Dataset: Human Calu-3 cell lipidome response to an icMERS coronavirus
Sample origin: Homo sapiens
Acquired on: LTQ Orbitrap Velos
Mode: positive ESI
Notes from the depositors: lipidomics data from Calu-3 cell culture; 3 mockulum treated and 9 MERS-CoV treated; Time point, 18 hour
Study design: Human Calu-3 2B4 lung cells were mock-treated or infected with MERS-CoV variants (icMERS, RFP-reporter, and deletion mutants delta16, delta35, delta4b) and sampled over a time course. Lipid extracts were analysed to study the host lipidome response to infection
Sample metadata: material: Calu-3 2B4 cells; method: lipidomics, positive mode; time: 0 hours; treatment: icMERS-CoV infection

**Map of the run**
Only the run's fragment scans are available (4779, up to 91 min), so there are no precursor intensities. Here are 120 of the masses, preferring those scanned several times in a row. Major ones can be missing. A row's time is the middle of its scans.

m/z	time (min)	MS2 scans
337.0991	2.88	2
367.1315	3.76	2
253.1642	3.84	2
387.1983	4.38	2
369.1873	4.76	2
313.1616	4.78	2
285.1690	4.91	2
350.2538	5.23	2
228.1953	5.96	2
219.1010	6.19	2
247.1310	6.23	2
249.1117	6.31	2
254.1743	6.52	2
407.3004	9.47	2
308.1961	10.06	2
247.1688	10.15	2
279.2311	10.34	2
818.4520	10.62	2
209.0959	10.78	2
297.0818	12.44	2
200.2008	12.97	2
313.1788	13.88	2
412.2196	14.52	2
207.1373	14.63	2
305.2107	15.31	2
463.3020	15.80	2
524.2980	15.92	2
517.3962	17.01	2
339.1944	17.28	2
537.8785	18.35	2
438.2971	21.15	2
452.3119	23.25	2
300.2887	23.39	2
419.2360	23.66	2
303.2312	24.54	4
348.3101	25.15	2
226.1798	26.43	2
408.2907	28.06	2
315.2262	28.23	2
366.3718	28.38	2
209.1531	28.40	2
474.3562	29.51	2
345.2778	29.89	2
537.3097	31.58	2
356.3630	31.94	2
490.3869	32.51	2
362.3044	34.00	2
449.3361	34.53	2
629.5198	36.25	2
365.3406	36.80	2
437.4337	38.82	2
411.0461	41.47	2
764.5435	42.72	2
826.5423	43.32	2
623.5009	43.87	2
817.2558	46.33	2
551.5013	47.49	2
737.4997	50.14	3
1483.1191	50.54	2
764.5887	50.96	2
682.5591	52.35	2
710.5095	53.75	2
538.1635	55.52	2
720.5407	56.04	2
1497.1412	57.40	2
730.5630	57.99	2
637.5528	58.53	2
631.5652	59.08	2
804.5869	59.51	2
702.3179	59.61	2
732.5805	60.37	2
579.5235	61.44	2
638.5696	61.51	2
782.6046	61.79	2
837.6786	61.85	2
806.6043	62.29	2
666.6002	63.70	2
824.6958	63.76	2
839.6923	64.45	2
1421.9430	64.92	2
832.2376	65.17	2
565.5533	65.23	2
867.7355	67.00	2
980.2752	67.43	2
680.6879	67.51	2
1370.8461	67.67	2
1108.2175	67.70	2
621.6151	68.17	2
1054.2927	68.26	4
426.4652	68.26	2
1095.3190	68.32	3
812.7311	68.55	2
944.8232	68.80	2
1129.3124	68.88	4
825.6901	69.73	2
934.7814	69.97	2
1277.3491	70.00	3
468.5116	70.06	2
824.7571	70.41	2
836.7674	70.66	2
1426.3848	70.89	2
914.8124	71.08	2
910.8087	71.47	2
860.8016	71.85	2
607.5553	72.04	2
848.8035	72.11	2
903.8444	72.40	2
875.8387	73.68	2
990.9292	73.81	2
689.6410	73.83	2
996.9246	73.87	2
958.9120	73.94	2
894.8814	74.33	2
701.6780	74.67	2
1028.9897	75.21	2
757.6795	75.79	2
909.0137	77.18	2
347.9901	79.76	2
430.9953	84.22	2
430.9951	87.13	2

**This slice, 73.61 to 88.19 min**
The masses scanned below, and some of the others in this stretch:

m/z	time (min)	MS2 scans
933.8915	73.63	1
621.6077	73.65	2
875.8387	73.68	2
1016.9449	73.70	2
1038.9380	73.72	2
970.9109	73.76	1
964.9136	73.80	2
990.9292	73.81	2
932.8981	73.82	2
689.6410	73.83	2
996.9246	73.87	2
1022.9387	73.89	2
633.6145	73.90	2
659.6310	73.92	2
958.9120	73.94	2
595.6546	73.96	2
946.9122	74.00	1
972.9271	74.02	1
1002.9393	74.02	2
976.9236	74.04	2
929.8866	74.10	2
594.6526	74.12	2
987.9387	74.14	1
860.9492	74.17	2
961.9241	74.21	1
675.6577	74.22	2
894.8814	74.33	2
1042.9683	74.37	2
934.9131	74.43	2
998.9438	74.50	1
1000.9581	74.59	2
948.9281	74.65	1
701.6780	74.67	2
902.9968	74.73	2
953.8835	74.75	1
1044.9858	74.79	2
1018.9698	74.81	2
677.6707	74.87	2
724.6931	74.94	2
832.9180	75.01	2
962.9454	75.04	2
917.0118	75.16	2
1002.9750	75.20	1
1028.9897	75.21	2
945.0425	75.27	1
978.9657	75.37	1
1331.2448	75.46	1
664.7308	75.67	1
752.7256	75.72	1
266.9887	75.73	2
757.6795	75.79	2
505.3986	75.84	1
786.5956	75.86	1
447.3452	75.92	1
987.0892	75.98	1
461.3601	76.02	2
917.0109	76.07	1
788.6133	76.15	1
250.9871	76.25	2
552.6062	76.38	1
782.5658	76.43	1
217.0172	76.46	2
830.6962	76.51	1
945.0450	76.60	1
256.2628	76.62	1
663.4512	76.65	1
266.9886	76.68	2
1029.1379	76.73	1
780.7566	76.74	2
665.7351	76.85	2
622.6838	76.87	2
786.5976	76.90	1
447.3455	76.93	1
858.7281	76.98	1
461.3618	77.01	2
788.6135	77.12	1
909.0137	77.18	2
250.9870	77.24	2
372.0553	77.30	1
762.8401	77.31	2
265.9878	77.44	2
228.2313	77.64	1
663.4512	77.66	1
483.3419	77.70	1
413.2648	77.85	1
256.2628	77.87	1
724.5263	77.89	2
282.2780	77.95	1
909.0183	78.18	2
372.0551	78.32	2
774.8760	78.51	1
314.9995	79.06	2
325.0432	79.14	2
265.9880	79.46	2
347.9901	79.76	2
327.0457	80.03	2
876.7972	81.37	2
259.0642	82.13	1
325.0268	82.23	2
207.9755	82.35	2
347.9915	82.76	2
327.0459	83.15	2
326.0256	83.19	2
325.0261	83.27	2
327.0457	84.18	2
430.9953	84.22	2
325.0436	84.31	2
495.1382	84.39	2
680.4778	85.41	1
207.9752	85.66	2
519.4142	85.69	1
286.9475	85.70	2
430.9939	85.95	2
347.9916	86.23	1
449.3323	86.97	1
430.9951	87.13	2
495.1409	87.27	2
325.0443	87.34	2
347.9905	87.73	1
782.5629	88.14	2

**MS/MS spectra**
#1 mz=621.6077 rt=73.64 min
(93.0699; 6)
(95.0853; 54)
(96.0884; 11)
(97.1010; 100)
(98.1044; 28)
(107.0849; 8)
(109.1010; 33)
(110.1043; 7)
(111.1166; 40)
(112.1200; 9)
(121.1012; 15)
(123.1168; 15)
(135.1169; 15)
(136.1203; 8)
Fragments with one fitting formula: 135.1169 C10H15+, 123.1168 C9H15+, 121.1012 C9H13+, 111.1166 C8H15+, 109.1010 C8H13+, 107.0849 C8H11+, 97.1010 C7H13+, 95.0853 C7H11+, 93.0699 C7H9+. Candidate ion formulas, none certain: C43H77N2+ 0.11.

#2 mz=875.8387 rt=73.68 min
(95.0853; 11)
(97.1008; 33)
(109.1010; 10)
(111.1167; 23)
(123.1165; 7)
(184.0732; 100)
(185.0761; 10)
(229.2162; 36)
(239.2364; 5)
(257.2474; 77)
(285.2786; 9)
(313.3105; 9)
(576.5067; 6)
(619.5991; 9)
Fragments with one fitting formula: 123.1165 C9H15+, 111.1167 C8H15+, 109.1010 C8H13+, 97.1008 C7H13+, 95.0853 C7H11+.

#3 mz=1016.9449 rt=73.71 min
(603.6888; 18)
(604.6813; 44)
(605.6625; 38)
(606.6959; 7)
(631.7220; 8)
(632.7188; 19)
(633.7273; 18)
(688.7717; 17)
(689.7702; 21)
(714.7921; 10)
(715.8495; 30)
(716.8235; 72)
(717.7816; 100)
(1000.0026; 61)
Ion formula probably C65H124NO6+. The selected precursor is its M+2 isotope peak.

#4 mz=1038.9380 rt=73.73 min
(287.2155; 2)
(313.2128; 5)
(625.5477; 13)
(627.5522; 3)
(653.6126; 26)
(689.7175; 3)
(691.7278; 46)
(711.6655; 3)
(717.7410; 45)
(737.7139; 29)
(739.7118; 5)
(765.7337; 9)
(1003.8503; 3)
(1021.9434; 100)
Ion formula probably C67H124NO6+. Estimated probability 0.75.
Peaks:
  1021.9434 = C67H123NO5+•
  765.7337 = C49H97O5+
  737.7139 = C51H93O2+
  653.6126 = C44H79NO2+•

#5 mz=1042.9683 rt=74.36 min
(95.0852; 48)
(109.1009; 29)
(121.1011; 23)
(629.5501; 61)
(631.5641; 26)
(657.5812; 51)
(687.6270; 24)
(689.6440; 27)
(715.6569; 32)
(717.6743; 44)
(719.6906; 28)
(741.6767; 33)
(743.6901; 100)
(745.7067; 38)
Ion formula probably C67H128NO6+.
Peaks:
  745.7067 = C49H93O4+
  743.6901 = C49H91O4+
  741.6767 = C49H89O4+
  719.6906 = C47H91O4+
  717.6743 = C47H89O4+
  715.6569 = C47H87O4+
  689.6440 = C45H85O4+
  687.6270 = C45H83O4+
  657.5812 = C43H77O4+
  631.5641 = C41H75O4+
  629.5501 = C41H73O4+
  121.1011 = C9H13+
  109.1009 = C8H13+
  95.0852 = C7H11+

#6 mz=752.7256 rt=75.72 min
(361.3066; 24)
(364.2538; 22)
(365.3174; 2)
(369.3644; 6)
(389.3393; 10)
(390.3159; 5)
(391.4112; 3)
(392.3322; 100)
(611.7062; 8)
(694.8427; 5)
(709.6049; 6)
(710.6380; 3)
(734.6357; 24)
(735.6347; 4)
Ion formula probably C51H94NO2+. Estimated probability 0.85.
Peaks:
  392.3322 = C28H42N+

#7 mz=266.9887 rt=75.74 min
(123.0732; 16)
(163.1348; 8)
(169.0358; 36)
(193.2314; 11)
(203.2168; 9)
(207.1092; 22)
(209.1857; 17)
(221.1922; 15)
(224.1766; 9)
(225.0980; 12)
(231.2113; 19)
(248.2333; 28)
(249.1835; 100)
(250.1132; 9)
Reads as inorganic or metal-containing ion. A better scan would help confirm this. Estimated probability 0.78.

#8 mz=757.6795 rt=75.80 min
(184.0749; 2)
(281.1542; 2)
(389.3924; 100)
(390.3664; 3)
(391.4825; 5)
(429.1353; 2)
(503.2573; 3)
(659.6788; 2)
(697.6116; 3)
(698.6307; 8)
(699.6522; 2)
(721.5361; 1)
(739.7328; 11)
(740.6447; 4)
Ion formula probably C51H90NaO2+. Another ion of the same compound would help confirm this. Much of the strong signal is not assigned to this ion.

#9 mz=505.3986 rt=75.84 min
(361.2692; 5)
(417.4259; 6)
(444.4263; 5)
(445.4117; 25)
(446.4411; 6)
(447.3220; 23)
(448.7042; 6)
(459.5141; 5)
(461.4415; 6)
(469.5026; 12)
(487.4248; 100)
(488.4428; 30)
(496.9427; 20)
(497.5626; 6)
Ion formula probably C30H53N2O4+. A better scan would help confirm this.

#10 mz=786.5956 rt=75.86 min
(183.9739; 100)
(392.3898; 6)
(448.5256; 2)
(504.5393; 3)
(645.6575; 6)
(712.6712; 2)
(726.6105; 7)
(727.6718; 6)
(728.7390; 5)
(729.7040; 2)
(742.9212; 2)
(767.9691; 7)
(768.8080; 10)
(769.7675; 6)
Ion formula probably C44H85NO8P+. A better scan would help confirm this. Much of the strong signal is not assigned to this ion.

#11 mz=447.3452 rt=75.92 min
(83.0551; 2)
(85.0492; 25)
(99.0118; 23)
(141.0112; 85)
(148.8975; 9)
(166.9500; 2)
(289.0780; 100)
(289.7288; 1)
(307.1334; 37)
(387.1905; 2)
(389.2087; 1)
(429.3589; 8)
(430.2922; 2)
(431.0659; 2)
Ion formula probably C28H47O4+. A better scan would help confirm this. Much of the strong signal is not assigned to this ion.

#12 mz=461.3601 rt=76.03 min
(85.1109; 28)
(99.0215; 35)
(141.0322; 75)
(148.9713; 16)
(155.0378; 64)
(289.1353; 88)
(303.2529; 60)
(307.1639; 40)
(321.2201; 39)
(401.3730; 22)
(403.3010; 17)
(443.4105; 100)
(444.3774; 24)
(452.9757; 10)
Ion formula probably C29H49O4+. A better scan would help confirm this. Much of the strong signal is not assigned to this ion.

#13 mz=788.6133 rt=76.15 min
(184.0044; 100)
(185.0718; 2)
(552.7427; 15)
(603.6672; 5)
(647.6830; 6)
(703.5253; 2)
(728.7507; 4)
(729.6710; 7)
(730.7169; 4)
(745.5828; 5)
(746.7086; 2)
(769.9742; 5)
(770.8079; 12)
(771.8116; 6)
Ion formula probably C44H87NO8P+.

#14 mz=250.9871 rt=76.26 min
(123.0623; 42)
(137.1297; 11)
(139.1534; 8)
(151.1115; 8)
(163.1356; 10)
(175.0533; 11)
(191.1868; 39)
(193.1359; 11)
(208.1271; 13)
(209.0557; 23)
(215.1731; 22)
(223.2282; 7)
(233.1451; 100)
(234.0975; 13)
Reads as inorganic or metal-containing ion. A better scan would help confirm this. Estimated probability 0.78.

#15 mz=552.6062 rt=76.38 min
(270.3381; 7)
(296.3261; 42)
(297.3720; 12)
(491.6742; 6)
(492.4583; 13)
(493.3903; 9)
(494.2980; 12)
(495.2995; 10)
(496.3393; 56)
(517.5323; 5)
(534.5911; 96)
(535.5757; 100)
Ion formula probably C37H78NO+. A better scan would help confirm this.

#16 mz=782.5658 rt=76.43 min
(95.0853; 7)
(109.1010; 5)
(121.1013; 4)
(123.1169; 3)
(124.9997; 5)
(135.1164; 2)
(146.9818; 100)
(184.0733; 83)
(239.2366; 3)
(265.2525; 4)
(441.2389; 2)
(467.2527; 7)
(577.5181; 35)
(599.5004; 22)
The ion is C42H82NNaO8P+. Estimated probability 0.97. Class: Glycerophospholipids.
Peaks:
  599.5004 = C37H68NaO4+ (loss of C5H14NO4P)
  467.2527 = C23H41NaO6P+
  146.9818 = C2H5NaO4P+
  109.1010 = C8H13+
  95.0853 = C7H11+

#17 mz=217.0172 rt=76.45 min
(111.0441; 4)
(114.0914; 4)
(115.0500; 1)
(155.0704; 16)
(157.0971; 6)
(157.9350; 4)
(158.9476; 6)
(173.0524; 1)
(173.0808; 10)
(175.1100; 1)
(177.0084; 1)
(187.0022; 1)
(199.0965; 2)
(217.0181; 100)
Fragments with one fitting formula: 111.0441 C6H7O2+.

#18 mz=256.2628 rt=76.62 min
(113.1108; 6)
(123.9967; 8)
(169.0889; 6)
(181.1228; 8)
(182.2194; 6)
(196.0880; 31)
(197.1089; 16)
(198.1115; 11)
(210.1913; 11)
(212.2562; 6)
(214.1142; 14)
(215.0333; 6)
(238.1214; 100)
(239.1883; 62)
Ion formula probably C16H34NO+. Much of the strong signal is not assigned to this ion.

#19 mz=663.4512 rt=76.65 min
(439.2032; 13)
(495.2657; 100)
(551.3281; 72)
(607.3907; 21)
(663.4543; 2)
Tentatively Tris(2,4-di-tert-butylphenyl)phosphate, CC(C)(C)c1ccc(OP(=O)(Oc2ccc(C(C)(C)C)cc2C(C)(C)C)Oc2ccc(C(C)(C)C)cc2C(C)(C)C)c(C(C)(C)C)c1 (C42H63O4P, [M+H]+). Estimated probability 0.54. Class: Organic phosphoric acids and derivatives.
Peaks:
  663.4543 = C42H64O4P+ (precursor)
  607.3907 = C38H56O4P+ (loss of C4H8)
  551.3281 = C34H48O4P+ (loss of C8H16)
  495.2657 = C30H40O4P+ (loss of C12H24)
  439.2032 = C26H32O4P+
Possible structures for C42H63O4P [M+H]+ (probability):
  Tris(2,4-di-tert-butylphenyl)phosphate, CC(C)(C)c1ccc(OP(=O)(Oc2ccc(C(C)(C)C)cc2C(C)(C)C)Oc2ccc(C(C)(C)C)cc2C(C)(C)C)c(C(C)(C)C)c1: 0.54
  tris(3,5-ditert-butylphenyl) phosphate, CC(C)(C)c1cc(OP(=O)(Oc2cc(C(C)(C)C)cc(C(C)(C)C)c2)Oc2cc(C(C)(C)C)cc(C(C)(C)C)c2)cc(C(C)(C)C)c1: 0.04
  something else: 0.42

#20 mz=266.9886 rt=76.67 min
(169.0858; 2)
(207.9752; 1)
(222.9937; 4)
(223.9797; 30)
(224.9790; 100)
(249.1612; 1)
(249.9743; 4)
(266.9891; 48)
Reads as inorganic or metal-containing ion. Estimated probability 0.80.

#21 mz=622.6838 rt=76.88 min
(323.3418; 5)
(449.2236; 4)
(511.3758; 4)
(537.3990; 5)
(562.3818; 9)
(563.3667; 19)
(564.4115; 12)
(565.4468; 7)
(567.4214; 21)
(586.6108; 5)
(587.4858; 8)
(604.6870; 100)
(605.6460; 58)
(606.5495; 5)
Ion formula probably C42H88NO+. A better scan would help confirm this.

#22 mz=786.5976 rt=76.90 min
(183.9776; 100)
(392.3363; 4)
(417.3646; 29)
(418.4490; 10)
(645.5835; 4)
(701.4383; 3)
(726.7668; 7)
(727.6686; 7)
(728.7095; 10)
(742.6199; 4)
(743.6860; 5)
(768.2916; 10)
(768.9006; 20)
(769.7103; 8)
Ion formula probably C44H85NO8P+. Estimated probability 0.74. Class: Glycerophospholipids.
Peaks:
  645.5835 = C42H77O4+ (loss of C2H8NO4P)
  392.3363 = C21H46NO5+

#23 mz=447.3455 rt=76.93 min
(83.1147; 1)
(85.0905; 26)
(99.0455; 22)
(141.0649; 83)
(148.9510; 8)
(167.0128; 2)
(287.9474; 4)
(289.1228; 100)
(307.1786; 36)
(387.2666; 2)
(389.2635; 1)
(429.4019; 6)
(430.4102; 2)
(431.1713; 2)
Ion formula probably C28H47O4+. A better scan would help confirm this. Much of the strong signal is not assigned to this ion.

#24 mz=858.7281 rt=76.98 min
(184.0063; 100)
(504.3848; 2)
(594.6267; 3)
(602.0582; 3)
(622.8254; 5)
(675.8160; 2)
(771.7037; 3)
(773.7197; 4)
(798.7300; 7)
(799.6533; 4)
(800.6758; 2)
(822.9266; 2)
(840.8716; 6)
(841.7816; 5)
Ion formula probably C50H101NO7P+. Another ion of the same compound would help confirm this.

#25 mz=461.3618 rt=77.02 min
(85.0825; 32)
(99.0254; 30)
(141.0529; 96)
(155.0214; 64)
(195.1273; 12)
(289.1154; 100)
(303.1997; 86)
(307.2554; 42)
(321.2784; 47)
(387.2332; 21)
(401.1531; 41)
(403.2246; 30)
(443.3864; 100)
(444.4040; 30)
Ion formula probably C29H49O4+. A better scan would help confirm this. Much of the strong signal is not assigned to this ion.

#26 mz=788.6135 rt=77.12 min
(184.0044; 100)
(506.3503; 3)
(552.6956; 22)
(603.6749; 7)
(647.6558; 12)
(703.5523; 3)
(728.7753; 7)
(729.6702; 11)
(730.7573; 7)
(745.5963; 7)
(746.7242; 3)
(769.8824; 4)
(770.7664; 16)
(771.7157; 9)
Ion formula probably C44H87NO8P+.

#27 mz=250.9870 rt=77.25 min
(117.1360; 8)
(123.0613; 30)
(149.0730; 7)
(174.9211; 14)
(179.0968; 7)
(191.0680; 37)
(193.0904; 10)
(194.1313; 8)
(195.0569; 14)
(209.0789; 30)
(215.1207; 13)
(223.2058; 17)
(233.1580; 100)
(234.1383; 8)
Reads as inorganic or metal-containing ion. A better scan would help confirm this. Estimated probability 0.78.

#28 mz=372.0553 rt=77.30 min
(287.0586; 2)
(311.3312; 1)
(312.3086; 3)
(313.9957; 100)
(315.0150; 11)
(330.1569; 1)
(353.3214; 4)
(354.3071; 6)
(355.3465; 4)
Reads as inorganic or metal-containing ion. A better scan would help confirm this. Estimated probability 0.78.

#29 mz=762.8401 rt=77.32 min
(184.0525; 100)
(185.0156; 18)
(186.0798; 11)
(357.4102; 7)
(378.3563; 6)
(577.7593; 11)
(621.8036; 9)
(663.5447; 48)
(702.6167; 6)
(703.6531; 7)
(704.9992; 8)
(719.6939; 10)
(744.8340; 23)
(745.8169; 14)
Neutral losses: NH3 to 745.8169, H2O to 744.8340.

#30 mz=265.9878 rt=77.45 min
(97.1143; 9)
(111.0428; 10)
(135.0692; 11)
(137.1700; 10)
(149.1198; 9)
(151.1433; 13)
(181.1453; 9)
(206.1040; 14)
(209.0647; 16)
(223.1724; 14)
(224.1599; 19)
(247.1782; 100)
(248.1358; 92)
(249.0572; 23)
Reads as inorganic or metal-containing ion. A better scan would help confirm this. Estimated probability 0.78.

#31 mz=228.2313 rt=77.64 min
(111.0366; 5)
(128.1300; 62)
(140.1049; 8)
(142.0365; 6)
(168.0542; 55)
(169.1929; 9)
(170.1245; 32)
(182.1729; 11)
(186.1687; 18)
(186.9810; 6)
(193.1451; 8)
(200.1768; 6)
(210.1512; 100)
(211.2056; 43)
Ion formula probably C14H30NO+. Much of the strong signal is not assigned to this ion.

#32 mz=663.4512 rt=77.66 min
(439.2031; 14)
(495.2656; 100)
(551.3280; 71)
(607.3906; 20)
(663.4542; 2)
Tentatively Tris(2,4-di-tert-butylphenyl)phosphate, CC(C)(C)c1ccc(OP(=O)(Oc2ccc(C(C)(C)C)cc2C(C)(C)C)Oc2ccc(C(C)(C)C)cc2C(C)(C)C)c(C(C)(C)C)c1 (C42H63O4P, [M+H]+). Estimated probability 0.54. Class: Organic phosphoric acids and derivatives.
Peaks:
  663.4542 = C42H64O4P+ (precursor)
  607.3906 = C38H56O4P+ (loss of C4H8)
  551.3280 = C34H48O4P+ (loss of C8H16)
  495.2656 = C30H40O4P+ (loss of C12H24)
  439.2031 = C26H32O4P+
Possible structures for C42H63O4P [M+H]+ (probability):
  Tris(2,4-di-tert-butylphenyl)phosphate, CC(C)(C)c1ccc(OP(=O)(Oc2ccc(C(C)(C)C)cc2C(C)(C)C)Oc2ccc(C(C)(C)C)cc2C(C)(C)C)c(C(C)(C)C)c1: 0.54
  tris(3,5-ditert-butylphenyl) phosphate, CC(C)(C)c1cc(OP(=O)(Oc2cc(C(C)(C)C)cc(C(C)(C)C)c2)Oc2cc(C(C)(C)C)cc(C(C)(C)C)c2)cc(C(C)(C)C)c1: 0.04
  something else: 0.42

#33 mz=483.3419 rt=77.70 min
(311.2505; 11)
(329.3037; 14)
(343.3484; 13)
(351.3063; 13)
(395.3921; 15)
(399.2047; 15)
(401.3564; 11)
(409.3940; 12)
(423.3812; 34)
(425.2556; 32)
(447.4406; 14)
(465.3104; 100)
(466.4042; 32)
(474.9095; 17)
Ion formula probably C29H48NaO4+. Another ion of the same compound would help confirm this.

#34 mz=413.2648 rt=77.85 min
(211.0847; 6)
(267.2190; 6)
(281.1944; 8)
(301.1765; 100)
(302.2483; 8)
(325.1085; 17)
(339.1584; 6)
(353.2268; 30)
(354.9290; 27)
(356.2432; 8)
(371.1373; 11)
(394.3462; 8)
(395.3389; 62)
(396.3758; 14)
Ion formula probably C24H38NaO4+.

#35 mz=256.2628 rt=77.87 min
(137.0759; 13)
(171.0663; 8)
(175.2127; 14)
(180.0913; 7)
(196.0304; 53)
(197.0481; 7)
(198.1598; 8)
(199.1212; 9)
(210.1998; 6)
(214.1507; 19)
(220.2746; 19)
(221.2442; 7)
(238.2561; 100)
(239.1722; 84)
Ion formula probably C16H34NO+. Much of the strong signal is not assigned to this ion.

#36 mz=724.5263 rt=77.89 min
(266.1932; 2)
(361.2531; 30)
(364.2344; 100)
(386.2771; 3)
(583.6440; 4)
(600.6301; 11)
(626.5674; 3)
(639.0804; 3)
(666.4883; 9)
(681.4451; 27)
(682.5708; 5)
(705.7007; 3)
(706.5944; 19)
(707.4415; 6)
The ion is C41H75NO7P+. A better scan would help confirm this.

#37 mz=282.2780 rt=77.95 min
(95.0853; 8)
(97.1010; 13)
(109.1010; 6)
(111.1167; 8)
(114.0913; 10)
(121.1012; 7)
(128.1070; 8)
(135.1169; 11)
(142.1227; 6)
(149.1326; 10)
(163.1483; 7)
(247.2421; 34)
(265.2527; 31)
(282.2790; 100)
Tentatively the lipid FA 18:1 amide (C18H35NO, [M+H]+). Estimated probability 0.61.
Peaks:
  282.2790 = C18H36NO+ (precursor)
  265.2527 = C18H33O+ (loss of NH3)
  247.2421 = C18H31+ (loss of H2O + NH3)
  149.1326 = C11H17+
  142.1227 = C8H16NO+ (loss of C10H20)
  135.1169 = C10H15+
  128.1070 = C7H14NO+ (loss of C11H22)
  121.1012 = C9H13+
  114.0913 = C6H12NO+ (loss of C12H24)
  111.1167 = C8H15+ (loss of C10H21NO)
  109.1010 = C8H13+ (loss of C10H23NO)
  97.1010 = C7H13+ (loss of C11H23NO)
  95.0853 = C7H11+ (loss of C11H25NO)

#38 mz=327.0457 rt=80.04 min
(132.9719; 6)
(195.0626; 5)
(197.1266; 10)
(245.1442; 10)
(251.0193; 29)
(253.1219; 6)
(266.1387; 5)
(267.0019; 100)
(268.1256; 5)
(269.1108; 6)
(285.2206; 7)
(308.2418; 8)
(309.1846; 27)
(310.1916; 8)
Ion formula probably C13H15N2O4S2+. Estimated probability 0.69.
Peaks:
  267.0019 = C11H9NO3S2+•
  251.0193 = C12H11O2S2+ (loss of CH4N2O2)
Possible structures for C13H14N2O4S2 [M+H]+ (probability):
  Gliotoxin, CN1C(=O)C23CC4=CC=CC(O)C4N2C(=O)C1(CO)SS3: 0.10
  something else: 0.90

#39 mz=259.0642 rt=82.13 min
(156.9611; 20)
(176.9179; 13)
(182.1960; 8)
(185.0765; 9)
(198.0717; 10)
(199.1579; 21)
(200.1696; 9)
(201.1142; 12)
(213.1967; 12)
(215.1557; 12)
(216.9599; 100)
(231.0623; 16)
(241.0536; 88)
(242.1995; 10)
Neutral losses: H2O to 241.0536.

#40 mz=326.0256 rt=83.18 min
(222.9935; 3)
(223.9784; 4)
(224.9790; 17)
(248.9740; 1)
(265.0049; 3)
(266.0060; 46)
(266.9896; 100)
Neutral losses: C2H4O2 to 266.0060. Candidate ion formulas, none certain: C12H12N3O4S2+ 0.80. The first would be C12H11N3O4S2 as [M+H]+. Assuming C12H12N3O4S2+: assigned ions: 266.9896 C10H7N2O3S2+, 266.0060 C10H8N3O2S2+, 224.9790 C8H5N2O2S2+, 223.9784 C4H6N3O4S2+.

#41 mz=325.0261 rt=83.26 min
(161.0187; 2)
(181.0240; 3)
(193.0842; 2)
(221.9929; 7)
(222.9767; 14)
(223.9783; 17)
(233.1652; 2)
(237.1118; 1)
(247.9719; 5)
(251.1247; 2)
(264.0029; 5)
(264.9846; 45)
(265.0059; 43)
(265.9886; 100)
Reads as metal adduct ion. Estimated probability 0.52.

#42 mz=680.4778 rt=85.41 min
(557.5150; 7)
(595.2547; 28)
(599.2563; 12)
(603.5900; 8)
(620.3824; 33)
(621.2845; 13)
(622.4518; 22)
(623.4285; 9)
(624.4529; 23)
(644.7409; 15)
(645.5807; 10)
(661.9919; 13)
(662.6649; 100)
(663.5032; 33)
Ion formula probably C42H67NO4P+. Another ion of the same compound would help confirm this.

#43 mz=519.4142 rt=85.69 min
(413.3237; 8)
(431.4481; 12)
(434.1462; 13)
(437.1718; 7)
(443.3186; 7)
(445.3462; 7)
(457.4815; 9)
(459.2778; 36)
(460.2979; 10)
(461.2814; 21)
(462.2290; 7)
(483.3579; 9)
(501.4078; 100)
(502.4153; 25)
Ion formula probably C31H55N2O4+.

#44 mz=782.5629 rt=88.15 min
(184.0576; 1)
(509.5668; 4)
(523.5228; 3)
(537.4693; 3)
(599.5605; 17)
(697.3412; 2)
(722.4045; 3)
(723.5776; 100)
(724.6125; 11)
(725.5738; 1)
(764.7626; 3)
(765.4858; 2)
Ion formula probably C44H81NO8P+.

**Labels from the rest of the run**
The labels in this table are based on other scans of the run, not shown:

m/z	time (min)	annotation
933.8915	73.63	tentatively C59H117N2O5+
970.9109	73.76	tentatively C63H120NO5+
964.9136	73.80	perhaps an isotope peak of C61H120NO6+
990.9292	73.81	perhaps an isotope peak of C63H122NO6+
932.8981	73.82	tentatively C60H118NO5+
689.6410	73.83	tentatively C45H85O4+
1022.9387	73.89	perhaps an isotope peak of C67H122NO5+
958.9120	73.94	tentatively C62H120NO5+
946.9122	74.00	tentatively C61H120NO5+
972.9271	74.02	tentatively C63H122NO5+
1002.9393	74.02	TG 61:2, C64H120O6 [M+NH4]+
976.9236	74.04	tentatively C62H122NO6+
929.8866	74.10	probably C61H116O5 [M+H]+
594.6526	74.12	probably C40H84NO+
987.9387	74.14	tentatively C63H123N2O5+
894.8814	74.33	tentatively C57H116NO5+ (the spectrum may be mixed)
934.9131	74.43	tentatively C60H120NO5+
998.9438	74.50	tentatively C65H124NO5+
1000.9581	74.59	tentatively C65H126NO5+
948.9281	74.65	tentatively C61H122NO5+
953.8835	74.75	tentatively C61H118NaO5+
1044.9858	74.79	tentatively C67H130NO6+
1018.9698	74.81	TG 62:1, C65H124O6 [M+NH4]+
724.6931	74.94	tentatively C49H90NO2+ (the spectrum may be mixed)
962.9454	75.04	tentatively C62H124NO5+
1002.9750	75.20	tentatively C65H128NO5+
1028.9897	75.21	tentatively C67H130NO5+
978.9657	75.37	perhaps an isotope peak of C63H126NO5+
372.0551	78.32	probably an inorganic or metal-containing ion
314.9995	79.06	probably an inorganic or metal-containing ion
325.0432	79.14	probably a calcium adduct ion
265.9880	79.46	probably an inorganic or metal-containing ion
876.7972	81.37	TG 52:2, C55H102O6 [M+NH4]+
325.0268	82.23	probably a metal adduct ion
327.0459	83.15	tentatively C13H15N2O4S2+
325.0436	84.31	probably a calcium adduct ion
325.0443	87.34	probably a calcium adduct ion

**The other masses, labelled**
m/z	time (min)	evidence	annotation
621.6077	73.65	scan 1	unknown
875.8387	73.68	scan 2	unknown
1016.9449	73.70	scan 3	perhaps an isotope peak of C65H124NO6+
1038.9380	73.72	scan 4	tentatively C67H124NO6+
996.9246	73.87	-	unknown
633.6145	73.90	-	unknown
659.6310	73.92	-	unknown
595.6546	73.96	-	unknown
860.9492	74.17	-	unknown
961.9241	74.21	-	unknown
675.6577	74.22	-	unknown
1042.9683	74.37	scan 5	tentatively C67H128NO6+
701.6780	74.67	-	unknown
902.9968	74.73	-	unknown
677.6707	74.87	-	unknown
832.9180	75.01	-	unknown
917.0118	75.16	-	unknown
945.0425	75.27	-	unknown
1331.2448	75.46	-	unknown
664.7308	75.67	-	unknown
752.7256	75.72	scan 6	tentatively C51H94NO2+
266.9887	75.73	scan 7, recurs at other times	probably an inorganic or metal-containing ion (perhaps background, or a peak's tail)
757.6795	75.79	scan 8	tentatively C51H90NaO2+ (the spectrum may be mixed)
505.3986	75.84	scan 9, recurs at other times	tentatively C30H53N2O4+ (perhaps background, or a peak's tail)
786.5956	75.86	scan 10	tentatively C44H85NO8P+ (the spectrum may be mixed)
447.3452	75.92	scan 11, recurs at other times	tentatively C28H47O4+ (the spectrum may be mixed) (perhaps background, or a peak's tail)
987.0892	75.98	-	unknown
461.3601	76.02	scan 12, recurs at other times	tentatively C29H49O4+ (the spectrum may be mixed) (perhaps background, or a peak's tail)
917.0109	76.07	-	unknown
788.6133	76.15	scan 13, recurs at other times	tentatively C44H87NO8P+ (perhaps background, or a peak's tail)
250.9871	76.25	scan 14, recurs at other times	probably an inorganic or metal-containing ion (perhaps background, or a peak's tail)
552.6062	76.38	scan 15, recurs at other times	tentatively C37H78NO+ (perhaps background, or a peak's tail)
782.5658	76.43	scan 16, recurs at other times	C42H82NNaO8P+ (perhaps background, or a peak's tail)
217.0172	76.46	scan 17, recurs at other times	unknown (perhaps background, or a peak's tail)
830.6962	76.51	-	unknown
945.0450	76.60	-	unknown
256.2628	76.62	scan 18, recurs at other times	tentatively C16H34NO+ (the spectrum may be mixed) (perhaps background, or a peak's tail)
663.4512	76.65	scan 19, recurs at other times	tentatively Tris(2,4-di-tert-butylphenyl)phosphate, C42H63O4P [M+H]+, usually a lab contaminant (perhaps background, or a peak's tail)
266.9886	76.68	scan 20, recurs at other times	probably an inorganic or metal-containing ion (perhaps background, or a peak's tail)
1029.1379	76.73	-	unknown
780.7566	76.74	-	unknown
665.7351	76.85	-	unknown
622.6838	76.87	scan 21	tentatively C42H88NO+
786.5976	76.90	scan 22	tentatively C44H85NO8P+
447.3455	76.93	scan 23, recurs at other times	tentatively C28H47O4+ (the spectrum may be mixed) (perhaps background, or a peak's tail)
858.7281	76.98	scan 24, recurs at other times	tentatively C50H101NO7P+ (perhaps background, or a peak's tail)
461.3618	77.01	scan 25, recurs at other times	tentatively C29H49O4+ (the spectrum may be mixed) (perhaps background, or a peak's tail)
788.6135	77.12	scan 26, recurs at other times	tentatively C44H87NO8P+ (perhaps background, or a peak's tail)
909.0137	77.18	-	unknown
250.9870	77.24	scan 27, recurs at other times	probably an inorganic or metal-containing ion (perhaps background, or a peak's tail)
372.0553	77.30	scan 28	probably an inorganic or metal-containing ion
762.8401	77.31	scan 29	unknown
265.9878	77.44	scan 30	probably an inorganic or metal-containing ion
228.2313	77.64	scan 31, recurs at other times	tentatively C14H30NO+ (the spectrum may be mixed) (perhaps background, or a peak's tail)
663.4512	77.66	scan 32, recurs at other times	tentatively Tris(2,4-di-tert-butylphenyl)phosphate, C42H63O4P [M+H]+, usually a lab contaminant (perhaps background, or a peak's tail)
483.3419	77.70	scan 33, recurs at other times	tentatively C29H48NaO4+ (perhaps background, or a peak's tail)
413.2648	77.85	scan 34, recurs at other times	tentatively C24H38NaO4+ (perhaps background, or a peak's tail)
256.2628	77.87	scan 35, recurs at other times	tentatively C16H34NO+ (the spectrum may be mixed) (perhaps background, or a peak's tail)
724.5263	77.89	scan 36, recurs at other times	probably C41H75NO7P+ (perhaps background, or a peak's tail)
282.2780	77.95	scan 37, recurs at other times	tentatively FA 18:1 amide, C18H35NO [M+H]+, usually a lab contaminant (perhaps background, or a peak's tail)
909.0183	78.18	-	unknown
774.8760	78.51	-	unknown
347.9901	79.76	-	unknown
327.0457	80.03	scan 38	tentatively C13H15N2O4S2+
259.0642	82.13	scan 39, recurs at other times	unknown (perhaps background, or a peak's tail)
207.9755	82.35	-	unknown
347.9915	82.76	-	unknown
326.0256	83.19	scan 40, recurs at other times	unknown (perhaps background, or a peak's tail)
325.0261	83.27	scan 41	probably a metal adduct ion
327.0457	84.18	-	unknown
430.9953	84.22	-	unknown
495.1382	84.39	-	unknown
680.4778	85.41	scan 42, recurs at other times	tentatively C42H67NO4P+ (perhaps background, or a peak's tail)
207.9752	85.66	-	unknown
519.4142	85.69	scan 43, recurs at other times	tentatively C31H55N2O4+ (perhaps background, or a peak's tail)
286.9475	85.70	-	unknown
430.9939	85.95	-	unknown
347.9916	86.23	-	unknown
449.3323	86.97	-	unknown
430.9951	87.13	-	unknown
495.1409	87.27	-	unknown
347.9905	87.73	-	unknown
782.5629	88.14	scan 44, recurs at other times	tentatively C44H81NO8P+ (perhaps background, or a peak's tail)